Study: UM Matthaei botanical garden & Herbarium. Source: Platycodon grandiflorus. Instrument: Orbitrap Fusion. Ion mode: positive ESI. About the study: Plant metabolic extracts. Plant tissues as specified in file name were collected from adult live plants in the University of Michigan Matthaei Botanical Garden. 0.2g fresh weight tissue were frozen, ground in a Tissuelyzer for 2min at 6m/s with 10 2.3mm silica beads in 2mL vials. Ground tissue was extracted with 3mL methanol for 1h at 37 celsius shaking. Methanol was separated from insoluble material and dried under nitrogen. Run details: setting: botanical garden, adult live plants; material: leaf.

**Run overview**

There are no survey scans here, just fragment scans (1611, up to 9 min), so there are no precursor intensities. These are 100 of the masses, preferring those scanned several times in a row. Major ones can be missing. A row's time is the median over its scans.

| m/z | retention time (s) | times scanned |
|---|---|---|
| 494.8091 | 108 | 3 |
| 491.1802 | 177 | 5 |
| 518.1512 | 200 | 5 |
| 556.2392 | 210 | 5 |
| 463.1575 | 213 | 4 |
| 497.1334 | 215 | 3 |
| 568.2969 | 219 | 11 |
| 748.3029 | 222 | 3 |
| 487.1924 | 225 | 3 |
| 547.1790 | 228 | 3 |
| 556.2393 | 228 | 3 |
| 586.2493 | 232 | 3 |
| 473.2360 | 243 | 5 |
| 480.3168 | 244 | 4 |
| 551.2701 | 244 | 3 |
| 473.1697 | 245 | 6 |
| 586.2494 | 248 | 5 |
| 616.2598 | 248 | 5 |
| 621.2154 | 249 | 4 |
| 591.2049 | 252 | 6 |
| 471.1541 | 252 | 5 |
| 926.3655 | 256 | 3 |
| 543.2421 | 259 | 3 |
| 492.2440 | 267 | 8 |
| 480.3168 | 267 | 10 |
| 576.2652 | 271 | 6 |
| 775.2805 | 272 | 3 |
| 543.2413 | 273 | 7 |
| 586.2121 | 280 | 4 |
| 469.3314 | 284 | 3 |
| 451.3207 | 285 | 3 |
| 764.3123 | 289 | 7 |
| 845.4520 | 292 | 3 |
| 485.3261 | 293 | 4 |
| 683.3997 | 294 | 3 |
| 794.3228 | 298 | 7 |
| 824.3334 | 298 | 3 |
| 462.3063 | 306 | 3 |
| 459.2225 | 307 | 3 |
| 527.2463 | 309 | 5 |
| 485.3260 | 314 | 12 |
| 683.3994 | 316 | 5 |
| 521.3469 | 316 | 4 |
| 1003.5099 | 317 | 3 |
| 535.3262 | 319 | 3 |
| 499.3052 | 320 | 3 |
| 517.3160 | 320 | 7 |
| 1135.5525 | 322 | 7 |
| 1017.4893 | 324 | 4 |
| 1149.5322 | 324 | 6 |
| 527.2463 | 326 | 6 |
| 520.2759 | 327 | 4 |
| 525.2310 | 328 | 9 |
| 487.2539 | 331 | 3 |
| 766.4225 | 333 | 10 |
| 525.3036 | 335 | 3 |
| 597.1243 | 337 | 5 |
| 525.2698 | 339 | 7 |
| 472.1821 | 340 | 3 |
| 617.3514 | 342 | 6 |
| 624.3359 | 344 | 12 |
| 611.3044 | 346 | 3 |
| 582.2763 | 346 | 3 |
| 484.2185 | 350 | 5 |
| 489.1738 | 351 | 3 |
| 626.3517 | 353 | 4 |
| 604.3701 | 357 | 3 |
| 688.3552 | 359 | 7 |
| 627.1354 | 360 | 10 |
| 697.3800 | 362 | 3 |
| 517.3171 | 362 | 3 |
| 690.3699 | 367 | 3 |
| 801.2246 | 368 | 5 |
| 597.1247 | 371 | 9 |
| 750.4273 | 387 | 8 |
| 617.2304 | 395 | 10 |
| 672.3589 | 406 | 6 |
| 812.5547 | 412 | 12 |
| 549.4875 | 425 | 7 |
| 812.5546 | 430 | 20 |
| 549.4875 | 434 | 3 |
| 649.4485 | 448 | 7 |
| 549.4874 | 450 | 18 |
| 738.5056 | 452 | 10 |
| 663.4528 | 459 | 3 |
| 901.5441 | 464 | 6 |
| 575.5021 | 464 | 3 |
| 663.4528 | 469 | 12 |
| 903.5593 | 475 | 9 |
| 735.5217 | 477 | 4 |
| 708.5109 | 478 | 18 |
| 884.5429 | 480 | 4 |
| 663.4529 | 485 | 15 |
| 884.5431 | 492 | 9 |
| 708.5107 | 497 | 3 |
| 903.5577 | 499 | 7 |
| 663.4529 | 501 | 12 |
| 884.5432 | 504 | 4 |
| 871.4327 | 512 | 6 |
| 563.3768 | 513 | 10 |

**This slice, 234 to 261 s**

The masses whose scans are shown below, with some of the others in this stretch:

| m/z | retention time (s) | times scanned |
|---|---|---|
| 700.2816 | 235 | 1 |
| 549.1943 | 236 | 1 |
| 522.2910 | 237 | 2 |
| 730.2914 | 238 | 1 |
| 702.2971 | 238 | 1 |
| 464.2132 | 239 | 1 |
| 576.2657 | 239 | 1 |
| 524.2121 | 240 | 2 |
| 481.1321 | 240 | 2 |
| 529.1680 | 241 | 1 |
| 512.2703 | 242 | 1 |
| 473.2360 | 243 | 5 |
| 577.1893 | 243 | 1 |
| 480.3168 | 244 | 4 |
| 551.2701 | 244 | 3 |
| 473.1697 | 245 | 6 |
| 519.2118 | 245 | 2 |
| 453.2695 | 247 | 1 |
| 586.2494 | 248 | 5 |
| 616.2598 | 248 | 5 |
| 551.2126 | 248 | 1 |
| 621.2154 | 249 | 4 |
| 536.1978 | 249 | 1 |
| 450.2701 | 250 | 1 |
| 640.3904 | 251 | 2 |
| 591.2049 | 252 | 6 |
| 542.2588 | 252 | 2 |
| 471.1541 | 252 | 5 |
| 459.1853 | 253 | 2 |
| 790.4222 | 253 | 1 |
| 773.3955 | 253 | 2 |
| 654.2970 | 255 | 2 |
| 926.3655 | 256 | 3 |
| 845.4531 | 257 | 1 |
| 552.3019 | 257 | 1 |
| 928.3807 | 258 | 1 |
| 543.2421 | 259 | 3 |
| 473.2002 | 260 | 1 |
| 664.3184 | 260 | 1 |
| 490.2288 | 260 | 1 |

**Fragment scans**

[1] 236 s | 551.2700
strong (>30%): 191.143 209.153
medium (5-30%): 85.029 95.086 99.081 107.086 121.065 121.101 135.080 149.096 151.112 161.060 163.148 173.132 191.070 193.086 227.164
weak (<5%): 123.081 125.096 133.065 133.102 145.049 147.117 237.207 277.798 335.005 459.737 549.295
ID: Composition C25H43O13+; not identified further. (p = 1.00).
Peaks: 85.029 = C4H5O2+; 95.086 = C7H11+; 99.081 = C6H11O+; 107.086 = C8H11+; 121.065 = C8H9O+; 121.101 = C9H13+; 133.102 = C10H13+; 135.080 = C9H11O+; 147.117 = C11H15+; 149.096 = C10H13O+; 151.112 = C10H15O+; 161.060 = C10H9O2+; 163.148 = C12H19+; 173.132 = C13H17+; 191.070 = C11H11O3+; 191.143 = C13H19O+; 193.086 = C11H13O3+; 209.153 = C13H21O2+; 227.164 = C13H23O3+

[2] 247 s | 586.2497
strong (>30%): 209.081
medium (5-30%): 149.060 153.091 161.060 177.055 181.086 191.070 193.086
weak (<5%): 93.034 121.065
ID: Tentatively Citrusin B, COc1cc(C(O)C(CO)Oc2c(OC)cc(C=CCO)cc2OC)ccc1OC1OC(CO)C(O)C(O)C1O or a related isomer (C27H36O13, [M+NH4]+). (p = 0.52).
Possible structures for C27H36O13 [M+NH4]+ (probability): Citrusin B, COc1cc(C(O)C(CO)Oc2c(OC)cc(C=CCO)cc2OC)ccc1OC1OC(CO)C(O)C(O)C1O 0.30; Guaiacylglycerol beta-sinapyl ether 7-O-glucoside, COc1cc(C(OC2OC(CO)C(O)C(O)C2O)C(CO)Oc2c(OC)cc(C=CCO)cc2OC)ccc1O 0.11; COc1cc(C(O)C(CO)Oc2c(OC)cc(C=CCOC3OC(CO)C(O)C(O)C3O)cc2OC)ccc1O 0.03; none of these 0.56
Peaks: 93.034 = C6H5O+; 149.060 = C9H9O2+; 153.091 = C9H13O2+; 161.060 = C10H9O2+; 177.055 = C10H9O3+; 181.086 = C10H13O3+; 191.070 = C11H11O3+; 193.086 = C11H13O3+; 209.081 = C11H13O4+

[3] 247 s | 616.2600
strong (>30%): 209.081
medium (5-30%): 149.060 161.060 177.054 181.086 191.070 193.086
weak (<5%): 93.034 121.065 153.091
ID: Tentatively COc1cc(C=CCO)cc(OC)c1OC(CO)C(O)c1cc(OC)c(OC2OC(CO)C(O)C(O)C2O)c(OC)c1 or a related isomer (C28H38O14, [M+NH4]+). (p = 0.52). Class: Lignan glycosides.
Possible structures for C28H38O14 [M+NH4]+ (probability): COc1cc(C=CCO)cc(OC)c1OC(CO)C(O)c1cc(OC)c(OC2OC(CO)C(O)C(O)C2O)c(OC)c1 0.11; COc1cc(C(O)C(COC2OC(CO)C(O)C(O)C2O)Oc2c(OC)cc(C=CCO)cc2OC)cc(OC)c1O 0.09; COc1cc(C(O)C(CO)Oc2c(OC)cc(C=CCOC3OC(CO)C(O)C(O)C3O)cc2OC)cc(OC)c1O 0.04; COc1cc(C(O)C(COC2C(O)OC(CO)C(O)C2O)Oc2c(OC)cc(C=CCO)cc2OC)cc(OC)c1O 0.03; none of these 0.73
Peaks: 149.060 = C9H9O2+; 153.091 = C9H13O2+; 161.060 = C10H9O2+; 177.054 = C10H9O3+; 181.086 = C10H13O3+; 191.070 = C11H11O3+; 193.086 = C11H13O3+; 209.081 = C11H13O4+

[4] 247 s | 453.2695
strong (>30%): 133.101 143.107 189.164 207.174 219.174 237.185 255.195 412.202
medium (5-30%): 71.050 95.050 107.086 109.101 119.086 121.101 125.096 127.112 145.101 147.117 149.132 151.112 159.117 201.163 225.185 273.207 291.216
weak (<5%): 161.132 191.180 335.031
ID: C21H41O10+; most likely C21H40O10 as [M+H]+. No structure assigned. (p = 0.91).
Peaks: 71.050 = C4H7O+; 95.050 = C6H7O+; 107.086 = C8H11+; 109.101 = C8H13+; 119.086 = C9H11+; 121.101 = C9H13+; 125.096 = C8H13O+; 127.112 = C8H15O+; 133.101 = C10H13+; 143.107 = C8H15O2+; 145.101 = C11H13+; 147.117 = C11H15+; 149.132 = C11H17+; 151.112 = C10H15O+; 159.117 = C12H15+; 189.164 = C14H21+; 191.180 = C14H23+; 201.163 = C15H21+; 207.174 = C14H23O+; 219.174 = C15H23O+; 225.185 = C14H25O2+; 237.185 = C15H25O2+; 255.195 = C15H27O3+; 273.207 = C15H29O4+; 291.216 = C15H31O5+

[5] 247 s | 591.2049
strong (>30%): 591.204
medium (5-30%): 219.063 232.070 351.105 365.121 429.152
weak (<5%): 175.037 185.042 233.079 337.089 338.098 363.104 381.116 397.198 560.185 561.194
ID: Comes out with scan 2, and the two masses fit one molecule, C27H36O13, as [M+NH4]+ there and [M+Na]+ here. Tentatively Citrusin B, COc1cc(C(O)C(CO)Oc2c(OC)cc(C=CCO)cc2OC)ccc1OC1OC(CO)C(O)C(O)C1O or a related isomer (C27H36O13, [M+Na]+). (p = 0.61).
Peaks: 175.037 = C8H8NaO3+; 185.042 = C6H10NaO5+; 219.063 = C10H12NaO4+; 232.070 = C11H13NaO4+•; 337.089 = C14H18NaO8+; 351.105 = C15H20NaO8+; 363.104 = C16H20NaO8+; 365.121 = C16H22NaO8+; 381.116 = C16H22NaO9+; 429.152 = C21H26NaO8+; 561.194 = C26H34NaO12+; 591.204 = precursor

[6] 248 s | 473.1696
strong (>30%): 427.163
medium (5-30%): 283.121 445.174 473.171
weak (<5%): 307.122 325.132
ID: Precursor loses CO to 445.174, CH2O2 to 427.163. Tentative formulas, best first: C19H29N4O8S+, score 0.09. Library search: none.

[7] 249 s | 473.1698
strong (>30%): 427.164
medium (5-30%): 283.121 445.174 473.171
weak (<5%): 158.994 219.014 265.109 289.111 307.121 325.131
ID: Precursor loses CO to 445.174, CH2O2 to 427.164. Tentative formulas, best first: C19H29N4O8S+, score 0.10. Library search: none.

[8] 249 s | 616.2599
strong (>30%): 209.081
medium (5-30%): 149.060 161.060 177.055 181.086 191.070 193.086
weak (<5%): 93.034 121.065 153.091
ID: Tentatively COc1cc(C=CCO)cc(OC)c1OC(CO)C(O)c1cc(OC)c(OC2OC(CO)C(O)C(O)C2O)c(OC)c1 or a related isomer (C28H38O14, [M+NH4]+). (p = 0.52). Class: Lignan glycosides.
Possible structures for C28H38O14 [M+NH4]+ (probability): COc1cc(C=CCO)cc(OC)c1OC(CO)C(O)c1cc(OC)c(OC2OC(CO)C(O)C(O)C2O)c(OC)c1 0.11; COc1cc(C(O)C(COC2OC(CO)C(O)C(O)C2O)Oc2c(OC)cc(C=CCO)cc2OC)cc(OC)c1O 0.09; COc1cc(C(O)C(CO)Oc2c(OC)cc(C=CCOC3OC(CO)C(O)C(O)C3O)cc2OC)cc(OC)c1O 0.04; COc1cc(C(O)C(COC2C(O)OC(CO)C(O)C2O)Oc2c(OC)cc(C=CCO)cc2OC)cc(OC)c1O 0.03; none of these 0.73
Peaks: 149.060 = C9H9O2+; 153.091 = C9H13O2+; 161.060 = C10H9O2+; 177.055 = C10H9O3+; 181.086 = C10H13O3+; 191.070 = C11H11O3+; 193.086 = C11H13O3+; 209.081 = C11H13O4+

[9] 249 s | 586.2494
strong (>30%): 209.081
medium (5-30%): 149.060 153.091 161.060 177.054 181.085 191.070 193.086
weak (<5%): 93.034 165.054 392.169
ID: Tentatively Citrusin B, COc1cc(C(O)C(CO)Oc2c(OC)cc(C=CCO)cc2OC)ccc1OC1OC(CO)C(O)C(O)C1O or a related isomer (C27H36O13, [M+NH4]+). (p = 0.52).
Possible structures for C27H36O13 [M+NH4]+ (probability): Citrusin B, COc1cc(C(O)C(CO)Oc2c(OC)cc(C=CCO)cc2OC)ccc1OC1OC(CO)C(O)C(O)C1O 0.30; Guaiacylglycerol beta-sinapyl ether 7-O-glucoside, COc1cc(C(OC2OC(CO)C(O)C(O)C2O)C(CO)Oc2c(OC)cc(C=CCO)cc2OC)ccc1O 0.11; COc1cc(C(O)C(CO)Oc2c(OC)cc(C=CCOC3OC(CO)C(O)C(O)C3O)cc2OC)ccc1O 0.03; none of these 0.56
Peaks: 149.060 = C9H9O2+; 153.091 = C9H13O2+; 161.060 = C10H9O2+; 177.054 = C10H9O3+; 181.085 = C10H13O3+; 191.070 = C11H11O3+; 193.086 = C11H13O3+; 209.081 = C11H13O4+

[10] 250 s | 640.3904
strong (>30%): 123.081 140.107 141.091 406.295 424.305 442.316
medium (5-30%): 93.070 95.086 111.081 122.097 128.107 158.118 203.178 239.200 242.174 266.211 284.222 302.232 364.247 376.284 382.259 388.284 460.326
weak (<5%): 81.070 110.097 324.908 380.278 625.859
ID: C30H58NO13+; most likely C30H57NO13 as [M+H]+. No structure assigned. (p = 0.79).
Peaks: 81.070 = C6H9+; 93.070 = C7H9+; 95.086 = C7H11+; 110.097 = C7H12N+; 111.081 = C7H11O+; 122.097 = C8H12N+; 123.081 = C8H11O+; 128.107 = C7H14NO+; 140.107 = C8H14NO+; 141.091 = C8H13O2+; 158.118 = C8H16NO2+; 203.178 = C15H23+; 239.200 = C15H27O2+; 242.174 = C13H24NO3+; 266.211 = C16H28NO2+; 284.222 = C16H30NO3+; 302.232 = C16H32NO4+; 442.316 = C24H44NO6+; 460.326 = C24H46NO7+

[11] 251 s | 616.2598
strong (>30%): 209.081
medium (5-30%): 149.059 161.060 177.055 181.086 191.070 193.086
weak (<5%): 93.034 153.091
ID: Tentatively COc1cc(C=CCO)cc(OC)c1OC(CO)C(O)c1cc(OC)c(OC2OC(CO)C(O)C(O)C2O)c(OC)c1 or a related isomer (C28H38O14, [M+NH4]+). (p = 0.52). Class: Lignan glycosides.
Possible structures for C28H38O14 [M+NH4]+ (probability): COc1cc(C=CCO)cc(OC)c1OC(CO)C(O)c1cc(OC)c(OC2OC(CO)C(O)C(O)C2O)c(OC)c1 0.11; COc1cc(C(O)C(COC2OC(CO)C(O)C(O)C2O)Oc2c(OC)cc(C=CCO)cc2OC)cc(OC)c1O 0.09; COc1cc(C(O)C(CO)Oc2c(OC)cc(C=CCOC3OC(CO)C(O)C(O)C3O)cc2OC)cc(OC)c1O 0.04; COc1cc(C(O)C(COC2C(O)OC(CO)C(O)C2O)Oc2c(OC)cc(C=CCO)cc2OC)cc(OC)c1O 0.03; none of these 0.73
Peaks: 149.059 = C9H9O2+; 153.091 = C9H13O2+; 161.060 = C10H9O2+; 177.055 = C10H9O3+; 181.086 = C10H13O3+; 191.070 = C11H11O3+; 193.086 = C11H13O3+; 209.081 = C11H13O4+

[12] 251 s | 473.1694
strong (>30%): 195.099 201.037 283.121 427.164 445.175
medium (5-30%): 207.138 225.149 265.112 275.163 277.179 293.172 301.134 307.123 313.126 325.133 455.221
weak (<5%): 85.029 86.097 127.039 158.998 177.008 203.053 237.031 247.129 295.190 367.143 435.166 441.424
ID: Precursor loses CO to 445.175, CH2O2 to 427.164. No confident formula. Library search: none.

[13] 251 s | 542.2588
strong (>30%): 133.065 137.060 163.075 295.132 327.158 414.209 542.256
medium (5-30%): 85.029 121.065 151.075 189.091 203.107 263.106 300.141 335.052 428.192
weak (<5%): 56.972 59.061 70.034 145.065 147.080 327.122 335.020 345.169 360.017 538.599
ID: Tentatively Secoisolariciresinol monoglucoside, COc1cc(CC(CO)C(COC2OC(CO)C(O)C(O)C2O)Cc2ccc(O)c(OC)c2)ccc1O or a related isomer (C26H36O11, [M+NH4]+). (p = 0.52).
Possible structures for C26H36O11 [M+NH4]+ (probability): Secoisolariciresinol monoglucoside, COc1cc(CC(CO)C(COC2OC(CO)C(O)C(O)C2O)Cc2ccc(O)c(OC)c2)ccc1O 0.41; COc1cc(CC(CO)C(CO)Cc2ccc(OC3OC(CO)C(O)C(O)C3O)c(OC)c2)ccc1O 0.11; none of these 0.48
Peaks: 85.029 = C4H5O2+; 121.065 = C8H9O+; 133.065 = C9H9O+; 137.060 = C8H9O2+; 151.075 = C9H11O2+; 163.075 = C10H11O2+; 189.091 = C12H13O2+; 203.107 = C13H15O2+; 263.106 = C18H15O2+; 295.132 = C19H19O3+; 345.169 = C20H25O5+; 428.192 = C20H30NO9+; 542.256 = precursor

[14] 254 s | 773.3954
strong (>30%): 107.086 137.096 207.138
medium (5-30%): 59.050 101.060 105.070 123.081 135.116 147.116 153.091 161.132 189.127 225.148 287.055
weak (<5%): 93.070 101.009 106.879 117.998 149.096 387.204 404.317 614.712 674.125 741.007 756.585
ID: Tentative composition C38H61O16+. (p = 0.51).
Peaks: 59.050 = C3H7O+; 93.070 = C7H9+; 101.060 = C5H9O2+; 105.070 = C8H9+; 107.086 = C8H11+; 123.081 = C8H11O+; 135.116 = C10H15+; 137.096 = C9H13O+; 147.116 = C11H15+; 153.091 = C9H13O2+; 161.132 = C12H17+; 189.127 = C13H17O+; 207.138 = C13H19O2+; 225.148 = C13H21O3+; 287.055 = C15H11O6+

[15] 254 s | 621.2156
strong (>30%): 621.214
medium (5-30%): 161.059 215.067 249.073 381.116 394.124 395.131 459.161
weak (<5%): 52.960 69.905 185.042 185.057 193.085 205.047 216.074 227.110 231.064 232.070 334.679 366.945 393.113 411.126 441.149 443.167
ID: Elutes with scan 3, and the two masses fit one molecule, C28H38O14, as [M+NH4]+ there and [M+Na]+ here. Without that clue: Tentatively COc1cc(C(O)C(CO)Oc2c(OC)cc(C=CCOC3OC(CO)C(O)C(O)C3O)cc2OC)cc(OC)c1O or a related isomer (C28H38O14, [M+Na]+). (p = 0.51).
Peaks: 161.059 = C10H9O2+; 185.042 = C6H10NaO5+; 185.057 = C10H10NaO2+; 193.085 = C11H13O3+; 205.047 = C9H10NaO4+; 215.067 = C11H12NaO3+; 231.064 = C11H12NaO4+; 232.070 = C11H13NaO4+•; 249.073 = C11H14NaO5+; 381.116 = C16H22NaO9+; 395.131 = C17H24NaO9+; 411.126 = C17H24NaO10+; 443.167 = C22H28NaO8+; 459.161 = C22H28NaO9+; 621.214 = precursor

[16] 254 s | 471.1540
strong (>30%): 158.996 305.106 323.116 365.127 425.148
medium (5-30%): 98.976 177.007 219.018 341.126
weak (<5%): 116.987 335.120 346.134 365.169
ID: Precursor loses CH2O2 to 425.148. Tentative formulas, best first: C19H27N4O8S+, score 0.09. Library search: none.

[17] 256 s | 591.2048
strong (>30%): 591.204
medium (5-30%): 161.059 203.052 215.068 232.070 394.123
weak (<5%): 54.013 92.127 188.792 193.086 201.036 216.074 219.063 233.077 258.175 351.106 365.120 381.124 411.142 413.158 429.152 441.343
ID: Elutes with scan 2, and the two masses fit one molecule, C27H36O13, as [M+NH4]+ there and [M+Na]+ here. Without that clue: Tentatively COc1cc(C(O)C(CO)Oc2c(OC)cc(C=CCOC3OC(CO)C(O)C(O)C3O)cc2OC)ccc1O or a related isomer (C27H36O13, [M+Na]+). (p = 0.52).
Possible structures for C27H36O13 [M+Na]+ (probability): COc1cc(C(O)C(CO)Oc2c(OC)cc(C=CCOC3OC(CO)C(O)C(O)C3O)cc2OC)ccc1O 0.32; none of these 0.68
Peaks: 161.059 = C10H9O2+; 193.086 = C11H13O3+; 201.036 = C6H10NaO6+; 203.052 = C6H12NaO6+; 215.068 = C11H12NaO3+; 219.063 = C10H12NaO4+; 232.070 = C11H13NaO4+•; 365.120 = C16H22NaO8+; 394.123 = C17H23NaO9+•; 411.142 = C21H24NaO7+; 429.152 = C21H26NaO8+; 591.204 = precursor

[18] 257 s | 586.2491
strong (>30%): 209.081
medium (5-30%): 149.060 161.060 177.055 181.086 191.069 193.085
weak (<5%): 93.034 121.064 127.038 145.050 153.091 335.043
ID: Tentatively Citrusin B, COc1cc(C(O)C(CO)Oc2c(OC)cc(C=CCO)cc2OC)ccc1OC1OC(CO)C(O)C(O)C1O or a related isomer (C27H36O13, [M+NH4]+). (p = 0.52).
Possible structures for C27H36O13 [M+NH4]+ (probability): Citrusin B, COc1cc(C(O)C(CO)Oc2c(OC)cc(C=CCO)cc2OC)ccc1OC1OC(CO)C(O)C(O)C1O 0.30; Guaiacylglycerol beta-sinapyl ether 7-O-glucoside, COc1cc(C(OC2OC(CO)C(O)C(O)C2O)C(CO)Oc2c(OC)cc(C=CCO)cc2OC)ccc1O 0.11; COc1cc(C(O)C(CO)Oc2c(OC)cc(C=CCOC3OC(CO)C(O)C(O)C3O)cc2OC)ccc1O 0.03; none of these 0.56
Peaks: 149.060 = C9H9O2+; 153.091 = C9H13O2+; 161.060 = C10H9O2+; 177.055 = C10H9O3+; 181.086 = C10H13O3+; 193.085 = C11H13O3+; 209.081 = C11H13O4+

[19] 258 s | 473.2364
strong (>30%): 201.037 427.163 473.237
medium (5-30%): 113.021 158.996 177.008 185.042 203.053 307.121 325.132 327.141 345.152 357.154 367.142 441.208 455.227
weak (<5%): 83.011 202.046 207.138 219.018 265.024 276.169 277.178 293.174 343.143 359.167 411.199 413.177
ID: C21H38NaO10+; most likely C21H38O10 as [M+Na]+. No structure assigned. (p = 0.93).
Peaks: 113.021 = C3H6NaO3+; 185.042 = C6H10NaO5+; 201.037 = C6H10NaO6+; 203.053 = C6H12NaO6+; 207.138 = C13H19O2+; 327.141 = C14H24NaO7+; 345.152 = C14H26NaO8+; 411.199 = C19H32NaO8+; 413.177 = C18H30NaO9+; 441.208 = C20H34NaO9+; 455.227 = C21H36NaO9+; 473.237 = precursor

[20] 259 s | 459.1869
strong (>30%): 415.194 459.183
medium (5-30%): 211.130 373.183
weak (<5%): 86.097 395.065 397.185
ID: C19H32NaO11+; most likely C19H32O11 as [M+Na]+. No structure assigned. (p = 0.86).
Peaks: 211.130 = C10H20NaO3+; 373.183 = C16H30NaO8+; 415.194 = C18H32NaO9+; 459.183 = precursor

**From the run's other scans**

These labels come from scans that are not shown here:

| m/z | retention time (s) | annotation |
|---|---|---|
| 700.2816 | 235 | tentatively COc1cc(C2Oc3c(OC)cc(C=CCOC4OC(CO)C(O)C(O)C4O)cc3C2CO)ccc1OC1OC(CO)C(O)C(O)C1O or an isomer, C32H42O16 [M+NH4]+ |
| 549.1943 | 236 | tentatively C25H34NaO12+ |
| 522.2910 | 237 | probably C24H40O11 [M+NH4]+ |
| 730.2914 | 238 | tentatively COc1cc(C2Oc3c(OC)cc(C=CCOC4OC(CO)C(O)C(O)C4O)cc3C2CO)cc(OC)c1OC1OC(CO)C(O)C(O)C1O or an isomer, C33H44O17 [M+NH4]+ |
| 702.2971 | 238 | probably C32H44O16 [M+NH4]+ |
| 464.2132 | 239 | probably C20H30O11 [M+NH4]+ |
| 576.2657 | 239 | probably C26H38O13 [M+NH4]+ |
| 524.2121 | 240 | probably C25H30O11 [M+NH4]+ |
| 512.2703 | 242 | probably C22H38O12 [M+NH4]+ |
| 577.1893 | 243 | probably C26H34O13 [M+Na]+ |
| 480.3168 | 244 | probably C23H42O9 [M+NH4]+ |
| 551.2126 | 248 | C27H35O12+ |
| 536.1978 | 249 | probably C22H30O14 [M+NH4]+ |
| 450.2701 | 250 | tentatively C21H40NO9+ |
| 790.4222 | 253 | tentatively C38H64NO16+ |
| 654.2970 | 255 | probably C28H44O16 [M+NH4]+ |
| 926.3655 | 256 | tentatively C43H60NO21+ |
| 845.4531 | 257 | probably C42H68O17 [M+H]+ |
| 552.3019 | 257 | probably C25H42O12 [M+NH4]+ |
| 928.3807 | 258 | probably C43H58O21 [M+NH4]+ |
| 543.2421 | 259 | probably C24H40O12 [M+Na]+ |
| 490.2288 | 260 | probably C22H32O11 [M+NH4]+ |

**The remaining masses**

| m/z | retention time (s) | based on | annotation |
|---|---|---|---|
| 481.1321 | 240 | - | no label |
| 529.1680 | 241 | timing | probably [M+Na]+ of the molecule that gives 524.2121 (C25H30O11) |
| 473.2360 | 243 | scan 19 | probably C21H38O10 [M+Na]+ |
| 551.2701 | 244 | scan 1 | C25H43O13+ |
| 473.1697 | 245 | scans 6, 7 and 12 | no label |
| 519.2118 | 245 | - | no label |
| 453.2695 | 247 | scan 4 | probably C21H40O10 [M+H]+ |
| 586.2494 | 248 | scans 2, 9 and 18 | tentatively Citrusin B or an isomer, C27H36O13 [M+NH4]+ |
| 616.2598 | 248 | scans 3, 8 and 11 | tentatively COc1cc(C=CCO)cc(OC)c1OC(CO)C(O)c1cc(OC)c(OC2OC(CO)C(O)C(O)C2O)c(OC)c1 or an isomer, C28H38O14 [M+NH4]+ |
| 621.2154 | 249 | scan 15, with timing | tentatively COc1cc(C(O)C(CO)Oc2c(OC)cc(C=CCOC3OC(CO)C(O)C(O)C3O)cc2OC)cc(OC)c1O or an isomer, C28H38O14 [M+Na]+, though it may just be [M+Na]+ of the molecule that gives 616.2598 (C28H38O14) |
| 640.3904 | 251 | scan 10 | probably C30H57NO13 [M+H]+ |
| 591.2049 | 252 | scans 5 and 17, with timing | probably [M+Na]+ of the molecule that gives 586.2494 (tentatively Citrusin B or an isomer) |
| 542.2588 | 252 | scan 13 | tentatively Secoisolariciresinol monoglucoside or an isomer, C26H36O11 [M+NH4]+ |
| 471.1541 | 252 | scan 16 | no label |
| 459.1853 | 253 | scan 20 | probably C19H32O11 [M+Na]+ |
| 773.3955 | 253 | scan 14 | tentatively C38H61O16+ |
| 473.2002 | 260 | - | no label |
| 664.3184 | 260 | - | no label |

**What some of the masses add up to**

- At 240 s, 2 masses probably come from one molecule, C25H30O11: 524.2121 [M+NH4]+ and 529.1680 [M+Na]+.
- At 248 s, 2 masses probably come from one molecule, tentatively Citrusin B or an isomer (C27H36O13): 586.2494 [M+NH4]+ and 591.2049 [M+Na]+.